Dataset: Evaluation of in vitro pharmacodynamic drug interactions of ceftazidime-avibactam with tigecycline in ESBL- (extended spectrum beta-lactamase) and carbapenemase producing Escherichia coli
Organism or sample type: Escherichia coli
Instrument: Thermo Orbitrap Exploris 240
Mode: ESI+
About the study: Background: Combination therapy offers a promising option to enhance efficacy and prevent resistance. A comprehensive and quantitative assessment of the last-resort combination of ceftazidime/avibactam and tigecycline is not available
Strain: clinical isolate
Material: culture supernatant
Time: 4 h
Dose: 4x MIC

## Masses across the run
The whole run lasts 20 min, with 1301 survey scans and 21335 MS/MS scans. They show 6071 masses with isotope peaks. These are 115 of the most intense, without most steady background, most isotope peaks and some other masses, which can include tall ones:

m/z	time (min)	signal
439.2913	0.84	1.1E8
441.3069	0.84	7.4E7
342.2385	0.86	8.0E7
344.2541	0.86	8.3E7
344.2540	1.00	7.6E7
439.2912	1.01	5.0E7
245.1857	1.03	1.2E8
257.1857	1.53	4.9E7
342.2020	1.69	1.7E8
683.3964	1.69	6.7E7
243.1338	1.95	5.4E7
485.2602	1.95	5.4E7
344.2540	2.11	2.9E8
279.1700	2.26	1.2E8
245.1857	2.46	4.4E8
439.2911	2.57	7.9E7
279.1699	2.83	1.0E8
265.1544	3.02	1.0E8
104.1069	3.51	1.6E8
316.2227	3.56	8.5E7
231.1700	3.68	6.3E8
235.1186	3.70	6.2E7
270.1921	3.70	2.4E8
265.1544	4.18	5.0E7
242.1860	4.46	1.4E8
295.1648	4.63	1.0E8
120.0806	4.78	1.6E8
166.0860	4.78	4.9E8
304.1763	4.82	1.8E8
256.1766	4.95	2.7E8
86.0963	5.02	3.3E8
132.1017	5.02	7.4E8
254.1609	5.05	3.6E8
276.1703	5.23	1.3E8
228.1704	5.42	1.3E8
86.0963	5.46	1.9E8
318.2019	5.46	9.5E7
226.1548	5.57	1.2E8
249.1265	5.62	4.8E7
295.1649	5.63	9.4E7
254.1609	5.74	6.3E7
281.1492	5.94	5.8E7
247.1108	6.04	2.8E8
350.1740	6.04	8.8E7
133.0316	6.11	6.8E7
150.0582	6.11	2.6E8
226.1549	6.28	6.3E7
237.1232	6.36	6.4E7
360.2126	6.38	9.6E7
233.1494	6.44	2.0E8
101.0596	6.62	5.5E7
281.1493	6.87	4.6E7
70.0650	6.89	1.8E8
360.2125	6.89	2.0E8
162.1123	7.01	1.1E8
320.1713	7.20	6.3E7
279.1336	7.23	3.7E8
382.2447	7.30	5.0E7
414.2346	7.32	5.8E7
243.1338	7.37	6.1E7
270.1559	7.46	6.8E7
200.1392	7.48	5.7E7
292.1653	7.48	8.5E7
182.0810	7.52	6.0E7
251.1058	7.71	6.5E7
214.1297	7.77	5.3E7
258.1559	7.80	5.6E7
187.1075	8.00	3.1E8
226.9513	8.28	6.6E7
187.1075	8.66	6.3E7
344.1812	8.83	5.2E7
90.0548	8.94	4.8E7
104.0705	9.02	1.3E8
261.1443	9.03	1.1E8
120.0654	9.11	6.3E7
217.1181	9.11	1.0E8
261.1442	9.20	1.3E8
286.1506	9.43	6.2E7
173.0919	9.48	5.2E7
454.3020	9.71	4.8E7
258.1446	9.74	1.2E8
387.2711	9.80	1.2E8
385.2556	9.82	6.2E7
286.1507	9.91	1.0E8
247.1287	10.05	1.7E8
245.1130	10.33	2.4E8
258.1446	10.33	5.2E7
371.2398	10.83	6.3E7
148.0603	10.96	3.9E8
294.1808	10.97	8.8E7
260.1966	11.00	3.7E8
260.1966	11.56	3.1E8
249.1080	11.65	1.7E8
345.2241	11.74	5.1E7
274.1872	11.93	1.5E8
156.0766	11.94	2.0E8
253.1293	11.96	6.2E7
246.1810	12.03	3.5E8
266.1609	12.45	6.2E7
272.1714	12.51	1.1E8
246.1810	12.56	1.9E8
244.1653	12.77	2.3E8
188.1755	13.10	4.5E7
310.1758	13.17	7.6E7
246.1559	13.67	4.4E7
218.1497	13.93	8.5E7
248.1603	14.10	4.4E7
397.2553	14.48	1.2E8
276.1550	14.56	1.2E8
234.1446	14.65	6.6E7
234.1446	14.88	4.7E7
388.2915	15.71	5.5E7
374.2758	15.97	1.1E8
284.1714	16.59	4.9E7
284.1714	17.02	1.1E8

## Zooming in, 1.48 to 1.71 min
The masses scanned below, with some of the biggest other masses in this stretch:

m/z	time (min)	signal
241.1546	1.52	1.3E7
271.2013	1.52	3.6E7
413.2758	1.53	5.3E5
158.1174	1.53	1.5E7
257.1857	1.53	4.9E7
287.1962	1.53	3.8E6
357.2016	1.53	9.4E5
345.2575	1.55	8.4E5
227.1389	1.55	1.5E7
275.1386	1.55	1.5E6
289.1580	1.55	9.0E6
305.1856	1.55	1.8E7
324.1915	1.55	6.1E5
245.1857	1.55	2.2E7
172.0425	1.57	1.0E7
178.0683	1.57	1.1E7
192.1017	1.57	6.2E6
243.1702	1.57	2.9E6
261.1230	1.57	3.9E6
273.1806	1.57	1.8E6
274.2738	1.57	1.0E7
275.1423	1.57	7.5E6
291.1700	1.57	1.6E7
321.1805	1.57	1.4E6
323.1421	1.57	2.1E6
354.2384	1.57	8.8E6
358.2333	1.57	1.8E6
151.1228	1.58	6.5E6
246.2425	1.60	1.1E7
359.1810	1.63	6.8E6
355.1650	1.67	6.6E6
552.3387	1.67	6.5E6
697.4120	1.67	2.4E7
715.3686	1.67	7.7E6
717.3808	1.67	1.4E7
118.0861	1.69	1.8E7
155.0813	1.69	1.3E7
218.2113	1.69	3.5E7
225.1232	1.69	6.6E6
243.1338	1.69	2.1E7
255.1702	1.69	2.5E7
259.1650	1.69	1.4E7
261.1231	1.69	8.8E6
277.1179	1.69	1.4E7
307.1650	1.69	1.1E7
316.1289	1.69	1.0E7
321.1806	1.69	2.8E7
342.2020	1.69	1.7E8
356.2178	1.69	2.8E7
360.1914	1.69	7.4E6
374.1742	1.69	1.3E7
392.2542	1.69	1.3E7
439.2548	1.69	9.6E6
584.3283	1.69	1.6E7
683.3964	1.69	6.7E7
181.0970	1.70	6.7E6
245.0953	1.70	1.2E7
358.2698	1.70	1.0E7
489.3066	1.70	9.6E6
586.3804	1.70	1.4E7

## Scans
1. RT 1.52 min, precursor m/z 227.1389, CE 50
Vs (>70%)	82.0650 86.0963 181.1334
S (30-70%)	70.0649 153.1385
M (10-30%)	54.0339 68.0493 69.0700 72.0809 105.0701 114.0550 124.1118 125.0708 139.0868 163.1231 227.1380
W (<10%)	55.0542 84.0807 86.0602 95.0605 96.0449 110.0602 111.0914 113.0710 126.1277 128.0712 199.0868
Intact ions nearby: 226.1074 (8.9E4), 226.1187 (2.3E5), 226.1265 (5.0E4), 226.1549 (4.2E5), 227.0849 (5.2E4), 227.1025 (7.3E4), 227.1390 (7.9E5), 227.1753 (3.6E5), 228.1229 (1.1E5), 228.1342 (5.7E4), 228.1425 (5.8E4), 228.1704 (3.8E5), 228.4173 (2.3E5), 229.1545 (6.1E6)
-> Likely formula C11H18N2O3 ([M+H]+, ion C11H19N2O3+). Confidence 0.96. Likely class: Carboxylic acids and derivatives.
Chance of each structure for C11H18N2O3 [M+H]+:
- 0.17 CC(C)C(NC(=O)C1=NCCCC1)C(=O)O (in silico)
- 0.83 other
Peak formulas, by exact mass:
- 227.1380 = precursor
- 181.1334 = C10H17N2O+ (CH2O2 lost)
- 163.1231 = C10H15N2+ (CH2O2 + H2O lost)
- 153.1385 = C9H17N2+ (C2H2O3 lost)
- 139.0868 = C7H11N2O+ (C4H8O2 lost)
- 128.0712 = C6H10NO2+ (C5H9NO lost)
- 126.1277 = C8H16N+ (C3H3NO3 lost)
- 125.0708 = C6H9N2O+ (C5H10O2 lost)
- 124.1118 = C8H14N+ (C3H5NO3 lost)
- 114.0550 = C5H8NO2+ (C6H11NO lost)
- 113.0710 = C5H9N2O+ (C6H10O2 lost)
- 111.0914 = C6H11N2+ (C5H8O3 lost)
- 110.0602 = C6H8NO+ (C5H11NO2 lost)
- 105.0701 = C8H9+ (C3H10N2O3 lost)
- 96.0449 = C5H6NO+ (C6H13NO2 lost)
- 95.0605 = C5H7N2+ (C6H12O3 lost)
- 86.0963 = C5H12N+ (C6H7NO3 lost)
- 86.0602 = C4H8NO+ (C7H11NO2 lost)
- 84.0807 = C5H10N+ (C6H9NO3 lost)
- 82.0650 = C5H8N+ (C6H11NO3 lost)
- 72.0809 = C4H10N+ (C7H9NO3 lost)
- 70.0649 = C4H8N+ (C7H11NO3 lost)
- 69.0700 = C5H9+ (C6H10N2O3 lost)
- 68.0493 = C4H6N+ (C7H13NO3 lost)
- 55.0542 = C4H7+ (C7H12N2O3 lost)
- 54.0339 = C3H4N+ (C8H15NO3 lost)

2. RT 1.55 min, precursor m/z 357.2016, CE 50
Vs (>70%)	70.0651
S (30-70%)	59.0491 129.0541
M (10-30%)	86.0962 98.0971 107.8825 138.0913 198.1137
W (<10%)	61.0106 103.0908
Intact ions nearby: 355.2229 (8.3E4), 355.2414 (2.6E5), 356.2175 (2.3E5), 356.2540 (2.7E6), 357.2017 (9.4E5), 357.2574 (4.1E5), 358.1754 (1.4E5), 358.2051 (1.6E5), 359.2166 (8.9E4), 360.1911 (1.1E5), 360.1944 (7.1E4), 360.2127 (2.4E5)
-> Likely formula C17H28N2O6 ([M+H]+, ion C17H29N2O6+). Confidence 0.95. Likely class: Carboxylic acids and derivatives.
Peak formulas, by exact mass:
- 138.0913 = C8H12NO+
- 129.0541 = C6H9O3+
- 98.0971 = C6H12N+
- 86.0962 = C5H12N+
- 70.0651 = C4H8N+
- 59.0491 = C3H7O+

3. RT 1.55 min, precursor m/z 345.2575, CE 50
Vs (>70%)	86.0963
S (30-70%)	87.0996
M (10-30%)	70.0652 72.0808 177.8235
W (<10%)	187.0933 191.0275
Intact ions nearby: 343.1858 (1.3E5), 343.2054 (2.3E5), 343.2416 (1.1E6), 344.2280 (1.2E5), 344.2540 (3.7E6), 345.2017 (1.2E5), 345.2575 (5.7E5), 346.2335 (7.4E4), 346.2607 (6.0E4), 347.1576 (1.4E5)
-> [M+H]+ of C17H33N3O4; a weak lead is Leu-Ile-Val, CCC(C)C(NC(=O)C(N)CC(C)C)C(=O)NC(C(=O)O)C(C)C or something close to it. What was isolated is the M+1 isotope of that ion. Confidence 0.51.

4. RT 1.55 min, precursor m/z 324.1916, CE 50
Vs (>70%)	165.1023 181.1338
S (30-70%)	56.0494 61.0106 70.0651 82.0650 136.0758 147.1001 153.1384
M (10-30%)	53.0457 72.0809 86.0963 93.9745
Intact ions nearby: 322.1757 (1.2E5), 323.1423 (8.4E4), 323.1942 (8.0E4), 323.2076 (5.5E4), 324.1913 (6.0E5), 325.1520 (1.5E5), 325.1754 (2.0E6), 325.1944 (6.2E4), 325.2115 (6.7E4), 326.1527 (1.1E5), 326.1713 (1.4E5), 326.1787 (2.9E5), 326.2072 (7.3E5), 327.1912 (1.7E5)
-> Ion formula probably C16H26N3O4+. A better scan would help confirm this. Confidence 0.72.
Peak formulas, by exact mass:
- 181.1338 = C10H17N2O+ (C6H9NO3 lost)
- 165.1023 = C9H13N2O+ (C7H13NO3 lost)
- 153.1384 = C9H17N2+ (C7H9NO4 lost)
- 136.0758 = C8H10NO+ (C8H16N2O3 lost)
- 86.0963 = C5H12N+
- 82.0650 = C5H8N+
- 72.0809 = C4H10N+
- 70.0651 = C4H8N+
- 56.0494 = C3H6N+

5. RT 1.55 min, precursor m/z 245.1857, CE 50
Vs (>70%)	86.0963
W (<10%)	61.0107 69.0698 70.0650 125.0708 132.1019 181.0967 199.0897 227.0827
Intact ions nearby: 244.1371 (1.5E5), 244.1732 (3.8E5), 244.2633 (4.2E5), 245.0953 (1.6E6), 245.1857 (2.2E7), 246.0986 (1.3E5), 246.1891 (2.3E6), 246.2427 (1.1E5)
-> [M+H]+ of C12H24N2O3; a weak lead is H-Leu-Ile-OH, CCC(C)C(NC(=O)C(N)CC(C)C)C(=O)O or something close to it. Confidence 0.57. Likely class: Carboxylic acids and derivatives.
Peak formulas, by exact mass:
- 86.0963 = C5H12N+ (C7H13NO3 lost)
- 69.0698 = C5H9+ (C7H16N2O3 lost)

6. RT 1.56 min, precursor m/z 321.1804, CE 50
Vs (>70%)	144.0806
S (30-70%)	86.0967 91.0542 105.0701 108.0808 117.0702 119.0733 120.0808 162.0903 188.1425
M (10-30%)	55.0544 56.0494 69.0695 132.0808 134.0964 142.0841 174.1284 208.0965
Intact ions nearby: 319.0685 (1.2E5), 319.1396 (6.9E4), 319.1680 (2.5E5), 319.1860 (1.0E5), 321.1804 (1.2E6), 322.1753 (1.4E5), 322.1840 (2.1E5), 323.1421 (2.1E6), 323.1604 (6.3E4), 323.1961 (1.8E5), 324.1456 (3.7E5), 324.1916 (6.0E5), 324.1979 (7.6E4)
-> Likely formula C17H24N2O4 ([M+H]+, ion C17H25N2O4+). Confidence 0.77. Likely class: Carboxylic acids and derivatives.
Peak formulas, by exact mass:
- 208.0965 = C11H14NO3+ (C6H11NO lost)
- 188.1425 = C13H18N+ (C4H7NO4 lost)
- 174.1284 = C12H16N+ (C5H9NO4 lost)
- 162.0903 = C10H12NO+ (C7H13NO3 lost)
- 144.0806 = C10H10N+ (C7H15NO4 lost)
- 134.0964 = C9H12N+ (C8H13NO4 lost)
- 132.0808 = C9H10N+ (C8H15NO4 lost)
- 120.0808 = C8H10N+
- 119.0733 = C8H9N+•
- 117.0702 = C9H9+
- 108.0808 = C7H10N+
- 105.0701 = C8H9+
- 91.0542 = C7H7+
- 86.0967 = C5H12N+
- 69.0695 = C5H9+
- 56.0494 = C3H6N+
- 55.0544 = C4H7+

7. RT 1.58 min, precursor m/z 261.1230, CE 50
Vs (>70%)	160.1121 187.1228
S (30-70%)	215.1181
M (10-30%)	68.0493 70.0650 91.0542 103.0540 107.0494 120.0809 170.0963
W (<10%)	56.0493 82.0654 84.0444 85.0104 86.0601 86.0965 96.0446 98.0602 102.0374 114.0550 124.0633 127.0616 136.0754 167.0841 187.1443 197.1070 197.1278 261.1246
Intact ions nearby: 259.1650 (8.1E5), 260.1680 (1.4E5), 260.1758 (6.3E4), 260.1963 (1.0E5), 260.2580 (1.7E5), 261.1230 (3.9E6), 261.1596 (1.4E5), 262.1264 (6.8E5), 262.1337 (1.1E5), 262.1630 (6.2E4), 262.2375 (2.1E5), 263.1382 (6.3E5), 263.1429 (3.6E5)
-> The ion is C14H17N2O3+. Confidence 1.00. Likely class: Carboxylic acids and derivatives.
Chance of each structure for C14H16N2O3 [M+H]+:
- 0.14 cyclo(-L-Phe-D-6-Hyp), O=C1C(Cc2ccccc2)N=C(O)C2(O)CCCN12
- 0.06 cyclo(Phe-4-Hyp), O=C1C(Cc2ccccc2)N=C(O)C2CC(O)CN12
- 0.06 3S-hydroxylcyclo(S-Pro-S-Phe), O=C1NC(Cc2ccccc2)C(=O)N2C(O)CCC12
- 0.74 other
Peak formulas, by exact mass:
- 261.1246 = precursor
- 215.1181 = C13H15N2O+ (CH2O2 lost)
- 197.1070 = C13H13N2+ (CH2O2 + H2O lost)
- 187.1228 = C12H15N2+ (C2H2O3 lost)
- 170.0963 = C12H12N+ (C2H5NO3 lost)
- 160.1121 = C11H14N+ (C3H3NO3 lost)
- 136.0754 = C8H10NO+ (C6H7NO2 lost)
- 120.0809 = C8H10N+ (C6H7NO3 lost)
- 114.0550 = C5H8NO2+ (C9H9NO lost)
- 107.0494 = C7H7O+ (C7H10N2O2 lost)
- 103.0540 = C8H7+ (C6H10N2O3 lost)
- 96.0446 = C5H6NO+ (C9H11NO2 lost)
- 91.0542 = C7H7+ (C7H10N2O3 lost)
- 86.0965 = C5H12N+ (C9H5NO3 lost)
- 84.0444 = C4H6NO+ (C10H11NO2 lost)
- 70.0650 = C4H8N+ (C10H9NO3 lost)
- 68.0493 = C4H6N+ (C10H11NO3 lost)

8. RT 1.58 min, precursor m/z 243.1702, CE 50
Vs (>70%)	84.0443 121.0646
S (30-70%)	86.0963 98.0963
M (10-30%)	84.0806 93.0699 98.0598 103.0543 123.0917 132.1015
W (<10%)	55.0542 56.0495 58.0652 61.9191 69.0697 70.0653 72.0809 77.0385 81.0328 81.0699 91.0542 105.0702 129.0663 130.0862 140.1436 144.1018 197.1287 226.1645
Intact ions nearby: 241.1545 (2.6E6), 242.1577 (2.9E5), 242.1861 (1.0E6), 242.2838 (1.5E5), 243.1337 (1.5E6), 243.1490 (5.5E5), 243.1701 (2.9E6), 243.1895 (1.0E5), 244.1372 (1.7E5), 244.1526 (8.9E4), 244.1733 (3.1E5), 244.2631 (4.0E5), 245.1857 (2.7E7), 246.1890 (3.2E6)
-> Ion formula probably C12H23N2O3+. Confidence 0.53.
Peak formulas, by exact mass:
- 197.1287 = C10H17N2O2+ (C2H6O lost)
- 144.1018 = C7H14NO2+ (C5H9NO lost)
- 132.1015 = C6H14NO2+ (C6H9NO lost)
- 130.0862 = C6H12NO2+ (C6H11NO lost)
- 129.0663 = C5H9N2O2+ (C7H14O lost)
- 123.0917 = C7H11N2+ (C5H12O3 lost)
- 121.0646 = C8H9O+
- 105.0702 = C8H9+
- 103.0543 = C8H7+
- 98.0963 = C6H12N+ (C6H11NO3 lost)
- 98.0598 = C5H8NO+ (C7H15NO2 lost)
- 93.0699 = C7H9+ (C5H14N2O3 lost)
- 91.0542 = C7H7+
- 86.0963 = C5H12N+ (C7H11NO3 lost)
- 84.0806 = C5H10N+ (C7H13NO3 lost)
- 84.0443 = C4H6NO+ (C8H17NO2 lost)
- 81.0699 = C6H9+ (C6H14N2O3 lost)
- 77.0385 = C6H5+
- 72.0809 = C4H10N+ (C8H13NO3 lost)
- 70.0653 = C4H8N+ (C8H15NO3 lost)
- 69.0697 = C5H9+ (C7H14N2O3 lost)
- 56.0495 = C3H6N+ (C9H17NO3 lost)
- 55.0542 = C4H7+ (C8H16N2O3 lost)

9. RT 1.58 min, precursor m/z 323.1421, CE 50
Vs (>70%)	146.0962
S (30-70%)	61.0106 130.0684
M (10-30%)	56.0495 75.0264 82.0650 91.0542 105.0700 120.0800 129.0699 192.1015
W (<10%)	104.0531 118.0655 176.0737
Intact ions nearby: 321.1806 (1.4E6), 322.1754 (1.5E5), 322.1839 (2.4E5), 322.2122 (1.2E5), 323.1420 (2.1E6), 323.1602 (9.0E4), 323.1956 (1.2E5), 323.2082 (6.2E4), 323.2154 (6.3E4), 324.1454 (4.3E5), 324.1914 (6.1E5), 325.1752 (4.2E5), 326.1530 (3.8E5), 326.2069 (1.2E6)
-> Likely formula C16H22N2O3S ([M+H]+, ion C16H23N2O3S+). Confidence 0.77. Likely class: Carboxylic acids and derivatives.
Peak formulas, by exact mass:
- 192.1015 = C11H14NO2+ (C5H9NOS lost)
- 176.0737 = C7H14NO2S+ (C9H9NO lost)
- 146.0962 = C10H12N+ (C6H11NO3S lost)
- 130.0684 = C6H12NS+ (C10H11NO3 lost)
- 129.0699 = C10H9+ (C6H14N2O3S lost)
- 120.0800 = C8H10N+
- 118.0655 = C8H8N+
- 105.0700 = C8H9+
- 104.0531 = C4H10NS+
- 91.0542 = C7H7+
- 82.0650 = C5H8N+
- 75.0264 = C3H7S+
- 61.0106 = C2H5S+
- 56.0495 = C3H6N+

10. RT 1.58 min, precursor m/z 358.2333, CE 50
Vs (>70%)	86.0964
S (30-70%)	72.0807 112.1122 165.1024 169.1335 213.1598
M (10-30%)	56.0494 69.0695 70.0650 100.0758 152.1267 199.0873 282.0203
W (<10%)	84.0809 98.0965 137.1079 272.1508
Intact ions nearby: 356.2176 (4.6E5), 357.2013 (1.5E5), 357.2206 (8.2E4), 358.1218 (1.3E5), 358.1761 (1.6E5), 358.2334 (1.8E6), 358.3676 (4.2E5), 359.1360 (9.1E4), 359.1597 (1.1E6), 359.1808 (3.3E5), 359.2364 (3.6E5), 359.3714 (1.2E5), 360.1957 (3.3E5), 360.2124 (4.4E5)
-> Likely formula C17H31N3O5 ([M+H]+, ion C17H32N3O5+). Confidence 0.74.
Peak formulas, by exact mass:
- 213.1598 = C11H21N2O2+ (C6H11NO3 lost)
- 169.1335 = C9H17N2O+ (C8H15NO4 lost)
- 165.1024 = C9H13N2O+ (C8H19NO4 lost)
- 137.1079 = C8H13N2+
- 112.1122 = C7H14N+
- 100.0758 = C5H10NO+
- 98.0965 = C6H12N+
- 86.0964 = C5H12N+
- 84.0809 = C5H10N+
- 72.0807 = C4H10N+
- 70.0650 = C4H8N+
- 69.0695 = C5H9+
- 56.0494 = C3H6N+

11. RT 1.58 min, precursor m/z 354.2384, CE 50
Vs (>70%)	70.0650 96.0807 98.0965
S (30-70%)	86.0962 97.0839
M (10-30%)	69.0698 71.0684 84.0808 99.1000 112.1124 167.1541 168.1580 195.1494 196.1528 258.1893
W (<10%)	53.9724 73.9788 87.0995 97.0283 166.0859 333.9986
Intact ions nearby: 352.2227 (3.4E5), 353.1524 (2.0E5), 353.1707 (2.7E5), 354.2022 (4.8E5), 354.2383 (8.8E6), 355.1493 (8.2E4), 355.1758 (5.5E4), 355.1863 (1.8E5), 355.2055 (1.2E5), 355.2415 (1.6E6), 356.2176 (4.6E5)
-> Likely formula C18H31N3O4 ([M+H]+, ion C18H32N3O4+). Confidence 0.86.
Peak formulas, by exact mass:
- 195.1494 = C11H19N2O+ (C7H13NO3 lost)
- 167.1541 = C10H19N2+ (C8H13NO4 lost)
- 166.0859 = C9H12NO2+ (C9H20N2O2 lost)
- 112.1124 = C7H14N+
- 98.0965 = C6H12N+
- 97.0283 = C5H5O2+
- 96.0807 = C6H10N+
- 86.0962 = C5H12N+
- 84.0808 = C5H10N+
- 70.0650 = C4H8N+
- 69.0698 = C5H9+

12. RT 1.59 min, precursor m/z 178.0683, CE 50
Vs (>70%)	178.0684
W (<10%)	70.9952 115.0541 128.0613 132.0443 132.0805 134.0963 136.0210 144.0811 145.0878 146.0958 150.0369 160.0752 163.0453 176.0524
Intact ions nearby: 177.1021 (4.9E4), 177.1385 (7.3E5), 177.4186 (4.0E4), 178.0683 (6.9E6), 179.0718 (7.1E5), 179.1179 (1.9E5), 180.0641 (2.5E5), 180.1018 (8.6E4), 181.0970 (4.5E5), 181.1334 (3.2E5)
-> The ion is C10H12NS+. Confidence 0.98.
Peak formulas, by exact mass:
- 178.0684 = precursor
- 163.0453 = C9H9NS+•
- 150.0369 = C8H8NS+ (C2H4 lost)
- 146.0958 = C10H12N+ (S lost)
- 145.0878 = C10H11N+•
- 144.0811 = C10H10N+ (H2S lost)
- 136.0210 = C7H6NS+ (C3H6 lost)
- 134.0963 = C9H12N+ (CS lost)
- 132.0805 = C9H10N+ (CH2S lost)
- 128.0613 = C10H8+•
- 115.0541 = C9H7+ (CH5NS lost)
- 70.9952 = C3H3S+ (C7H9N lost)

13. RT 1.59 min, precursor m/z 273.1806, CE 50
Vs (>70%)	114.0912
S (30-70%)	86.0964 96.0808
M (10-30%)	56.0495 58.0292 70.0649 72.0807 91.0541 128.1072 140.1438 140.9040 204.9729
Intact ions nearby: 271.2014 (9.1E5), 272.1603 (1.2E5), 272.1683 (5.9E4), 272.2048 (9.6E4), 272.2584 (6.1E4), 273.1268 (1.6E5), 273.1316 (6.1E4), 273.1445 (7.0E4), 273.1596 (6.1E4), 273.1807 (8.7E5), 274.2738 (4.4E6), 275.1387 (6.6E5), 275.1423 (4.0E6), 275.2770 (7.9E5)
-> Likely formula C13H24N2O4 ([M+H]+, ion C13H25N2O4+). Confidence 0.96. Likely class: Carboxylic acids and derivatives.
Peak formulas, by exact mass:
- 140.1438 = C9H18N+ (C4H7NO4 lost)
- 128.1072 = C7H14NO+ (C6H11NO3 lost)
- 114.0912 = C6H12NO+ (C7H13NO3 lost)
- 96.0808 = C6H10N+ (C7H15NO4 lost)
- 91.0541 = C7H7+
- 86.0964 = C5H12N+ (C8H13NO4 lost)
- 72.0807 = C4H10N+
- 70.0649 = C4H8N+
- 58.0292 = C2H4NO+
- 56.0495 = C3H6N+

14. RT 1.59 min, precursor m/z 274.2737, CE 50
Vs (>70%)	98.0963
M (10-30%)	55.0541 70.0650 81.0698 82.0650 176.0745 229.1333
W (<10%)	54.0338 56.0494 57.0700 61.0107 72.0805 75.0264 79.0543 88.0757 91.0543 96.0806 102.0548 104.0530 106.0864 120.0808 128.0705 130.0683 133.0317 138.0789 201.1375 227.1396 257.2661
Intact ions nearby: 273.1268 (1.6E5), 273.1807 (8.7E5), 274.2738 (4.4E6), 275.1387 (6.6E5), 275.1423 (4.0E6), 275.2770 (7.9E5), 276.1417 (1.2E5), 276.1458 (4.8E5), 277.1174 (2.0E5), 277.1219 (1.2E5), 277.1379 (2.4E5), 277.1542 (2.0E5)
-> The ion is C16H36NO2+. Confidence 1.00.
Chance of each structure for C16H32O2 [M+NH4]+:
- 0.27 Palmitic acid, CCCCCCCCCCCCCCCC(=O)O
- 0.73 other
Peak formulas, by exact mass:
- 98.0963 = C6H12N+
- 82.0650 = C5H8N+
- 81.0698 = C6H9+
- 72.0805 = C4H10N+
- 70.0650 = C4H8N+
- 56.0494 = C3H6N+
- 55.0541 = C4H7+

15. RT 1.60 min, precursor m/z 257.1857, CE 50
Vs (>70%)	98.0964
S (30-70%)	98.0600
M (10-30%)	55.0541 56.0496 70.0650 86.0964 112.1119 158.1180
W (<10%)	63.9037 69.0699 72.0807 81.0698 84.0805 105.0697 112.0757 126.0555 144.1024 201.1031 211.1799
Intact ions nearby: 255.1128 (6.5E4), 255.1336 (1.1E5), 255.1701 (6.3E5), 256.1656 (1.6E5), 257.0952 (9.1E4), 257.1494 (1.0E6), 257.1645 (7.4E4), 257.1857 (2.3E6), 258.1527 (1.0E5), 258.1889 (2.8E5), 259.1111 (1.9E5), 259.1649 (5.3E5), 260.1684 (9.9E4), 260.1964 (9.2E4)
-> The ion is C13H25N2O3+. Confidence 0.97. Likely class: Carboxylic acids and derivatives.
Peak formulas, by exact mass:
- 211.1799 = C12H23N2O+ (CH2O2 lost)
- 158.1180 = C8H16NO2+ (C5H9NO lost)
- 144.1024 = C7H14NO2+ (C6H11NO lost)
- 126.0555 = C6H8NO2+ (C7H17NO lost)
- 112.1119 = C7H14N+ (C6H11NO3 lost)
- 112.0757 = C6H10NO+ (C7H15NO2 lost)
- 105.0697 = C8H9+
- 98.0964 = C6H12N+ (C7H13NO3 lost)
- 98.0600 = C5H8NO+ (C8H17NO2 lost)
- 86.0964 = C5H12N+ (C8H13NO3 lost)
- 84.0805 = C5H10N+ (C8H15NO3 lost)
- 81.0698 = C6H9+ (C7H16N2O3 lost)
- 72.0807 = C4H10N+ (C9H15NO3 lost)
- 70.0650 = C4H8N+ (C9H17NO3 lost)
- 69.0699 = C5H9+ (C8H16N2O3 lost)
- 56.0496 = C3H6N+
- 55.0541 = C4H7+

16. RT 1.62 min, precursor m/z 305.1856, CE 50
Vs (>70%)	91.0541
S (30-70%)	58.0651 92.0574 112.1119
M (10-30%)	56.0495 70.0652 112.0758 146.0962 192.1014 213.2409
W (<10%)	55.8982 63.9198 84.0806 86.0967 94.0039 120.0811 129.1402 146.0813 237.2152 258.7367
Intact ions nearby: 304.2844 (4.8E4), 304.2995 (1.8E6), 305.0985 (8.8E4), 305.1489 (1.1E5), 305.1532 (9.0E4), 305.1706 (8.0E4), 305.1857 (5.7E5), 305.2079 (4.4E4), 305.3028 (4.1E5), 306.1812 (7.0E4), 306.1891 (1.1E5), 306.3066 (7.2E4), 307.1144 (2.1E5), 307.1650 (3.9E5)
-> Ion formula probably C17H25N2O3+. A better scan would help confirm this. Confidence 0.76. The spectrum may be mixed.
Chance of each structure:
- 0.16 Ethylaminobenzylmethylcarbonyl group, CCCCC(C(=O)O)N1CCNC(Cc2ccccc2)C1=O as [M+H]+
- 0.03 CC(C)CC(NCCNC(Cc1ccccc1)C(=O)O)C(=O)O as [M+H-H2O]+ (in silico)
- 0.81 other
Peak formulas, by exact mass:
- 192.1014 = C11H14NO2+ (C6H11NO lost)
- 146.0962 = C10H12N+ (C7H13NO3 lost)
- 146.0813 = C6H12NO3+ (C11H13N lost)
- 120.0811 = C8H10N+ (C9H15NO3 lost)
- 112.1119 = C7H14N+ (C10H11NO3 lost)
- 112.0758 = C6H10NO+ (C11H15NO2 lost)
- 91.0541 = C7H7+
- 86.0967 = C5H12N+
- 84.0806 = C5H10N+
- 70.0652 = C4H8N+
- 58.0651 = C3H8N+
- 56.0495 = C3H6N+

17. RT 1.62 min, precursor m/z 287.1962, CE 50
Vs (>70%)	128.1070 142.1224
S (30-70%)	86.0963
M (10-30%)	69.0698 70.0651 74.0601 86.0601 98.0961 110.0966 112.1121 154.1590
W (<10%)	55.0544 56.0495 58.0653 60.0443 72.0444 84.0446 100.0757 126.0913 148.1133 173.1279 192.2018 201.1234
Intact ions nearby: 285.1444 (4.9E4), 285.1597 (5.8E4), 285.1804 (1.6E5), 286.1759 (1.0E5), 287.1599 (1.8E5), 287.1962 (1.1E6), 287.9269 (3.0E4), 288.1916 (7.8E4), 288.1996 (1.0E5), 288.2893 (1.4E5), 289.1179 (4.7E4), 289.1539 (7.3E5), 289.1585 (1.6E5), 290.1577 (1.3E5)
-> The ion is C14H27N2O4+. Confidence 0.95. Likely class: Carboxylic acids and derivatives.
Peak formulas, by exact mass:
- 201.1234 = C9H17N2O3+ (C5H10O lost)
- 173.1279 = C8H17N2O2+ (C6H10O2 lost)
- 154.1590 = C10H20N+ (C4H7NO4 lost)
- 142.1224 = C8H16NO+ (C6H11NO3 lost)
- 128.1070 = C7H14NO+ (C7H13NO3 lost)
- 126.0913 = C7H12NO+ (C7H15NO3 lost)
- 112.1121 = C7H14N+ (C7H13NO4 lost)
- 110.0966 = C7H12N+ (C7H15NO4 lost)
- 100.0757 = C5H10NO+ (C9H17NO3 lost)
- 98.0961 = C6H12N+ (C8H15NO4 lost)
- 86.0963 = C5H12N+
- 86.0601 = C4H8NO+
- 84.0446 = C4H6NO+
- 74.0601 = C3H8NO+
- 72.0444 = C3H6NO+
- 70.0651 = C4H8N+
- 69.0698 = C5H9+
- 60.0443 = C2H6NO+
- 58.0653 = C3H8N+
- 56.0495 = C3H6N+
- 55.0544 = C4H7+

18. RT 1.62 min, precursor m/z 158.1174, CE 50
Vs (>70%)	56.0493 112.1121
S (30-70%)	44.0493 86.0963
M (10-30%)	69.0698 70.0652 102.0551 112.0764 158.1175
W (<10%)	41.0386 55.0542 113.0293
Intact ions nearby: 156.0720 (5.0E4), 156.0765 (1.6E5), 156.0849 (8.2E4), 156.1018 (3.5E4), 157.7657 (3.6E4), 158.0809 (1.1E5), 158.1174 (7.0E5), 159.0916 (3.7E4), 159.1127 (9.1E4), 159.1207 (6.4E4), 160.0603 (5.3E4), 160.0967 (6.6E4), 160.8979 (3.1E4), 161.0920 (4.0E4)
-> The ion is C8H16NO2+. Confidence 1.00. Likely class: Carboxylic acids and derivatives.
Peak formulas, by exact mass:
- 158.1175 = precursor
- 112.1121 = C7H14N+ (CH2O2 lost)
- 112.0764 = C6H10NO+ (C2H6O lost)
- 102.0551 = C4H8NO2+ (C4H8 lost)
- 86.0963 = C5H12N+ (C3H4O2 lost)
- 70.0652 = C4H8N+ (C4H8O2 lost)
- 69.0698 = C5H9+ (C3H7NO2 lost)
- 56.0493 = C3H6N+ (C5H10O2 lost)
- 55.0542 = C4H7+ (C4H9NO2 lost)
- 44.0493 = C2H6N+ (C6H10O2 lost)
- 41.0386 = C3H5+ (C5H11NO2 lost)

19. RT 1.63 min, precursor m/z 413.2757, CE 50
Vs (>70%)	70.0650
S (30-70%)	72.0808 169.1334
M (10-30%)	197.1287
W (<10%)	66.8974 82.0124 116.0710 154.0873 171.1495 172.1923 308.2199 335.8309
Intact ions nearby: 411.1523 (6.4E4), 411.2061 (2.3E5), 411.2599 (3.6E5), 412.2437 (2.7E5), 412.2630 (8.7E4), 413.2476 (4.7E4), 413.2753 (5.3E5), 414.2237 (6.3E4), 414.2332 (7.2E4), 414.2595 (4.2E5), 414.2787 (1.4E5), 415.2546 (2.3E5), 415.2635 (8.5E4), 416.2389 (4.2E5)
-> Likely formula C20H36N4O5 ([M+H]+, ion C20H37N4O5+). Confidence 0.99. Likely class: Polypeptides.
Chance of each structure for C20H36N4O5 [M+H]+:
- 0.20 CC(C)C(NC(=O)C(NC(=O)C(NC(=O)C1CCCN1)C(C)C)C(C)C)C(=O)O (in silico)
- 0.80 other
Peak formulas, by exact mass:
- 197.1287 = C10H17N2O2+
- 171.1495 = C9H19N2O+
- 169.1334 = C9H17N2O+
- 116.0710 = C5H10NO2+
- 72.0808 = C4H10N+
- 70.0650 = C4H8N+

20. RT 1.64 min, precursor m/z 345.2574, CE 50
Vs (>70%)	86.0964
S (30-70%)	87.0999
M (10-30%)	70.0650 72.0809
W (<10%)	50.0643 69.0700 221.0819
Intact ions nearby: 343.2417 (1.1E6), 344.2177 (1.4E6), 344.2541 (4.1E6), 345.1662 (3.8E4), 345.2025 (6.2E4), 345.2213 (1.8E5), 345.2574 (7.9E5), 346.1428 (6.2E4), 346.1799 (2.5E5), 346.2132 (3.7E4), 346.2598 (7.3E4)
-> [M+H]+ of C17H33N3O4; a weak lead is Leu-Ile-Val, CCC(C)C(NC(=O)C(N)CC(C)C)C(=O)NC(C(=O)O)C(C)C or something close to it. What was isolated is the M+1 isotope of that ion. Confidence 0.51.

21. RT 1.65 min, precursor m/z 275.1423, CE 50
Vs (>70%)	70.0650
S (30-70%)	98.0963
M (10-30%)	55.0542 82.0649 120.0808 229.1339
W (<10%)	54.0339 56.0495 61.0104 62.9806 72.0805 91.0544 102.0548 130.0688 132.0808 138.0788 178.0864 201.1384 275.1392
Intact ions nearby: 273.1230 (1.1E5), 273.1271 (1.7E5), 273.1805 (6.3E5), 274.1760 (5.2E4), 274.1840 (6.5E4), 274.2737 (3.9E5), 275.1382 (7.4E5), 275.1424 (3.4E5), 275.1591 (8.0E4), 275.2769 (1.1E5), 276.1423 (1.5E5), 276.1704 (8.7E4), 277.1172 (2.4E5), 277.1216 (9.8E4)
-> Likely formula C12H22N2O3S ([M+H]+, ion C12H23N2O3S+). A better scan would help confirm this. Confidence 0.73. The spectrum may be mixed.
Peak formulas, by exact mass:
- 275.1392 = precursor
- 178.0864 = C10H12NO2+
- 132.0808 = C9H10N+
- 120.0808 = C8H10N+
- 98.0963 = C6H12N+ (C6H11NO3S lost)
- 91.0544 = C7H7+
- 82.0649 = C5H8N+ (C7H15NO3S lost)
- 72.0805 = C4H10N+
- 70.0650 = C4H8N+
- 61.0104 = C2H5S+
- 56.0495 = C3H6N+
- 55.0542 = C4H7+
- 54.0339 = C3H4N+

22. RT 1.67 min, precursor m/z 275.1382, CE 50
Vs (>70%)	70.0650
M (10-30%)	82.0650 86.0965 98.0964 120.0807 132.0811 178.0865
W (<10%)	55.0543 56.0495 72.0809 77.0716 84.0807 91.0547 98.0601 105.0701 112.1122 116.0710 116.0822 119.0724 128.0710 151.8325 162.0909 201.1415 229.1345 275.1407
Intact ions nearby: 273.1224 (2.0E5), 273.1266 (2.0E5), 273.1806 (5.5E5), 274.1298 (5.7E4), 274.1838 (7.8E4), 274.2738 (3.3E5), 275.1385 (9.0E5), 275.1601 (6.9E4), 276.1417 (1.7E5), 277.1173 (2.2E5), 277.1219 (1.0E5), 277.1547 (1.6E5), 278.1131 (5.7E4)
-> Likely formula C15H18N2O3 ([M+H]+, ion C15H19N2O3+). Confidence 0.85. Likely class: Carboxylic acids and derivatives.
Peak formulas, by exact mass:
- 275.1407 = precursor
- 178.0865 = C10H12NO2+ (C5H7NO lost)
- 162.0909 = C10H12NO+ (C5H7NO2 lost)
- 132.0811 = C9H10N+ (C6H9NO3 lost)
- 128.0710 = C6H10NO2+ (C9H9NO lost)
- 120.0807 = C8H10N+ (C7H9NO3 lost)
- 98.0964 = C6H12N+ (C9H7NO3 lost)
- 98.0601 = C5H8NO+ (C10H11NO2 lost)
- 86.0965 = C5H12N+ (C10H7NO3 lost)
- 84.0807 = C5H10N+ (C10H9NO3 lost)
- 82.0650 = C5H8N+ (C10H11NO3 lost)
- 72.0809 = C4H10N+
- 70.0650 = C4H8N+
- 56.0495 = C3H6N+
- 55.0543 = C4H7+

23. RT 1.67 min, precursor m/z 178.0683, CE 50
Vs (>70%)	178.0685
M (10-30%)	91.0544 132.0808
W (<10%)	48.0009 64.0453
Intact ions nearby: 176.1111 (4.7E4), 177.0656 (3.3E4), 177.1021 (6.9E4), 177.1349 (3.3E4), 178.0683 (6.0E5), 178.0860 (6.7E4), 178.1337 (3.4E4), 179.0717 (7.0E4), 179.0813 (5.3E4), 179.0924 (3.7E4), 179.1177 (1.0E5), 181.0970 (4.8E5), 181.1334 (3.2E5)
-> Likely formula C10H11NS ([M+H]+, ion C10H12NS+). Confidence 0.76.
Chance of each structure for C10H11NS [M+H]+:
- 0.32 3-Phenylpropyl isothiocyanate, S=C=NCCCc1ccccc1
- 0.04 2,5-dimethyl-4H-3,1-benzothiazine, CC1=Nc2cccc(C)c2CS1
- 0.04 2,6-dimethyl-4H-3,1-benzothiazine, CC1=Nc2ccc(C)cc2CS1
- 0.60 other
Peak formulas, by exact mass:
- 178.0685 = precursor
- 132.0808 = C9H10N+ (CH2S lost)
- 91.0544 = C7H7+ (C3H5NS lost)

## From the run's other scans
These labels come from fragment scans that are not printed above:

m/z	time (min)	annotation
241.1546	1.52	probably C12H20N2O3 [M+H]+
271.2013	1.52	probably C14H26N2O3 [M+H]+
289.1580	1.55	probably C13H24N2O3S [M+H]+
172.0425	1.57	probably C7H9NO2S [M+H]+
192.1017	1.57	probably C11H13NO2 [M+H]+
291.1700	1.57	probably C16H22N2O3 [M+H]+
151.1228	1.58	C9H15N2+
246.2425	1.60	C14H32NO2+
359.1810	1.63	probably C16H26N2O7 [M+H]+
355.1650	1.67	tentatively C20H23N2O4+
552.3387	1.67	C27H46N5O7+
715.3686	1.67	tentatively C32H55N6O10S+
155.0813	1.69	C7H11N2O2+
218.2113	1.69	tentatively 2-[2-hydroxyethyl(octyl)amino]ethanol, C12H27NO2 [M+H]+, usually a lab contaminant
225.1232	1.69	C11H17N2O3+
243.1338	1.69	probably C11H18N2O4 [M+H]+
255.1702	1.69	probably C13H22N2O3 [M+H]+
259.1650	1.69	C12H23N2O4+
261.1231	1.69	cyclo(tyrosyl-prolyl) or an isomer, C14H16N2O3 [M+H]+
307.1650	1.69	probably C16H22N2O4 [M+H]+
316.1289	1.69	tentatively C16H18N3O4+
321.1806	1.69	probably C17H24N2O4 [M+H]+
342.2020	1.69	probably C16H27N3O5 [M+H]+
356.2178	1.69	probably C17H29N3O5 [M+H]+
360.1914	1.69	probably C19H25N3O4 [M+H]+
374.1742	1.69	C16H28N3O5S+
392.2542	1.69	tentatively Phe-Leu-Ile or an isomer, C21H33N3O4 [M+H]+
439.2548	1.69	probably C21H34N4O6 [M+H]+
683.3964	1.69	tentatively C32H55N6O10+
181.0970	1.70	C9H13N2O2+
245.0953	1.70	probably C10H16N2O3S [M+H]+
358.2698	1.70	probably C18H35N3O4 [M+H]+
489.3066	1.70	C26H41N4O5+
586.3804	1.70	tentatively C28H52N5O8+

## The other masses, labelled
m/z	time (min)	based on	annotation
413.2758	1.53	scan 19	probably C20H36N4O5 [M+H]+
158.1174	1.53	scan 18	C8H16NO2+
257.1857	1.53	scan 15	C13H25N2O3+
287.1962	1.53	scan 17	C14H27N2O4+
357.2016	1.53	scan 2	probably C17H28N2O6 [M+H]+
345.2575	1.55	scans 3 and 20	perhaps an isotope peak of C17H34N3O4+
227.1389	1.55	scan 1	probably C11H18N2O3 [M+H]+
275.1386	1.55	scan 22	probably C15H18N2O3 [M+H]+
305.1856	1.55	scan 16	tentatively C17H25N2O3+ (the spectrum may be mixed)
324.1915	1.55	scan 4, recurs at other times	tentatively C16H26N3O4+ (perhaps background, or a peak's tail)
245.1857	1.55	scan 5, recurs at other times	tentatively H-Leu-Ile-OH or an isomer, C12H24N2O3 [M+H]+ (perhaps background, or a peak's tail)
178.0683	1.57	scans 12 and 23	probably C10H11NS [M+H]+
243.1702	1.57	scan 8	tentatively C12H23N2O3+
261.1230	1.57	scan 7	C14H17N2O3+
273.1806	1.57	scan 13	probably C13H24N2O4 [M+H]+
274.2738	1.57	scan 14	C16H36NO2+
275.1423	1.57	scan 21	probably C12H22N2O3S [M+H]+ (the spectrum may be mixed)
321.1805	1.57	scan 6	probably C17H24N2O4 [M+H]+
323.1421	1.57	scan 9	probably C16H22N2O3S [M+H]+
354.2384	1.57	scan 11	probably C18H31N3O4 [M+H]+
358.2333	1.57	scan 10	probably C17H31N3O5 [M+H]+
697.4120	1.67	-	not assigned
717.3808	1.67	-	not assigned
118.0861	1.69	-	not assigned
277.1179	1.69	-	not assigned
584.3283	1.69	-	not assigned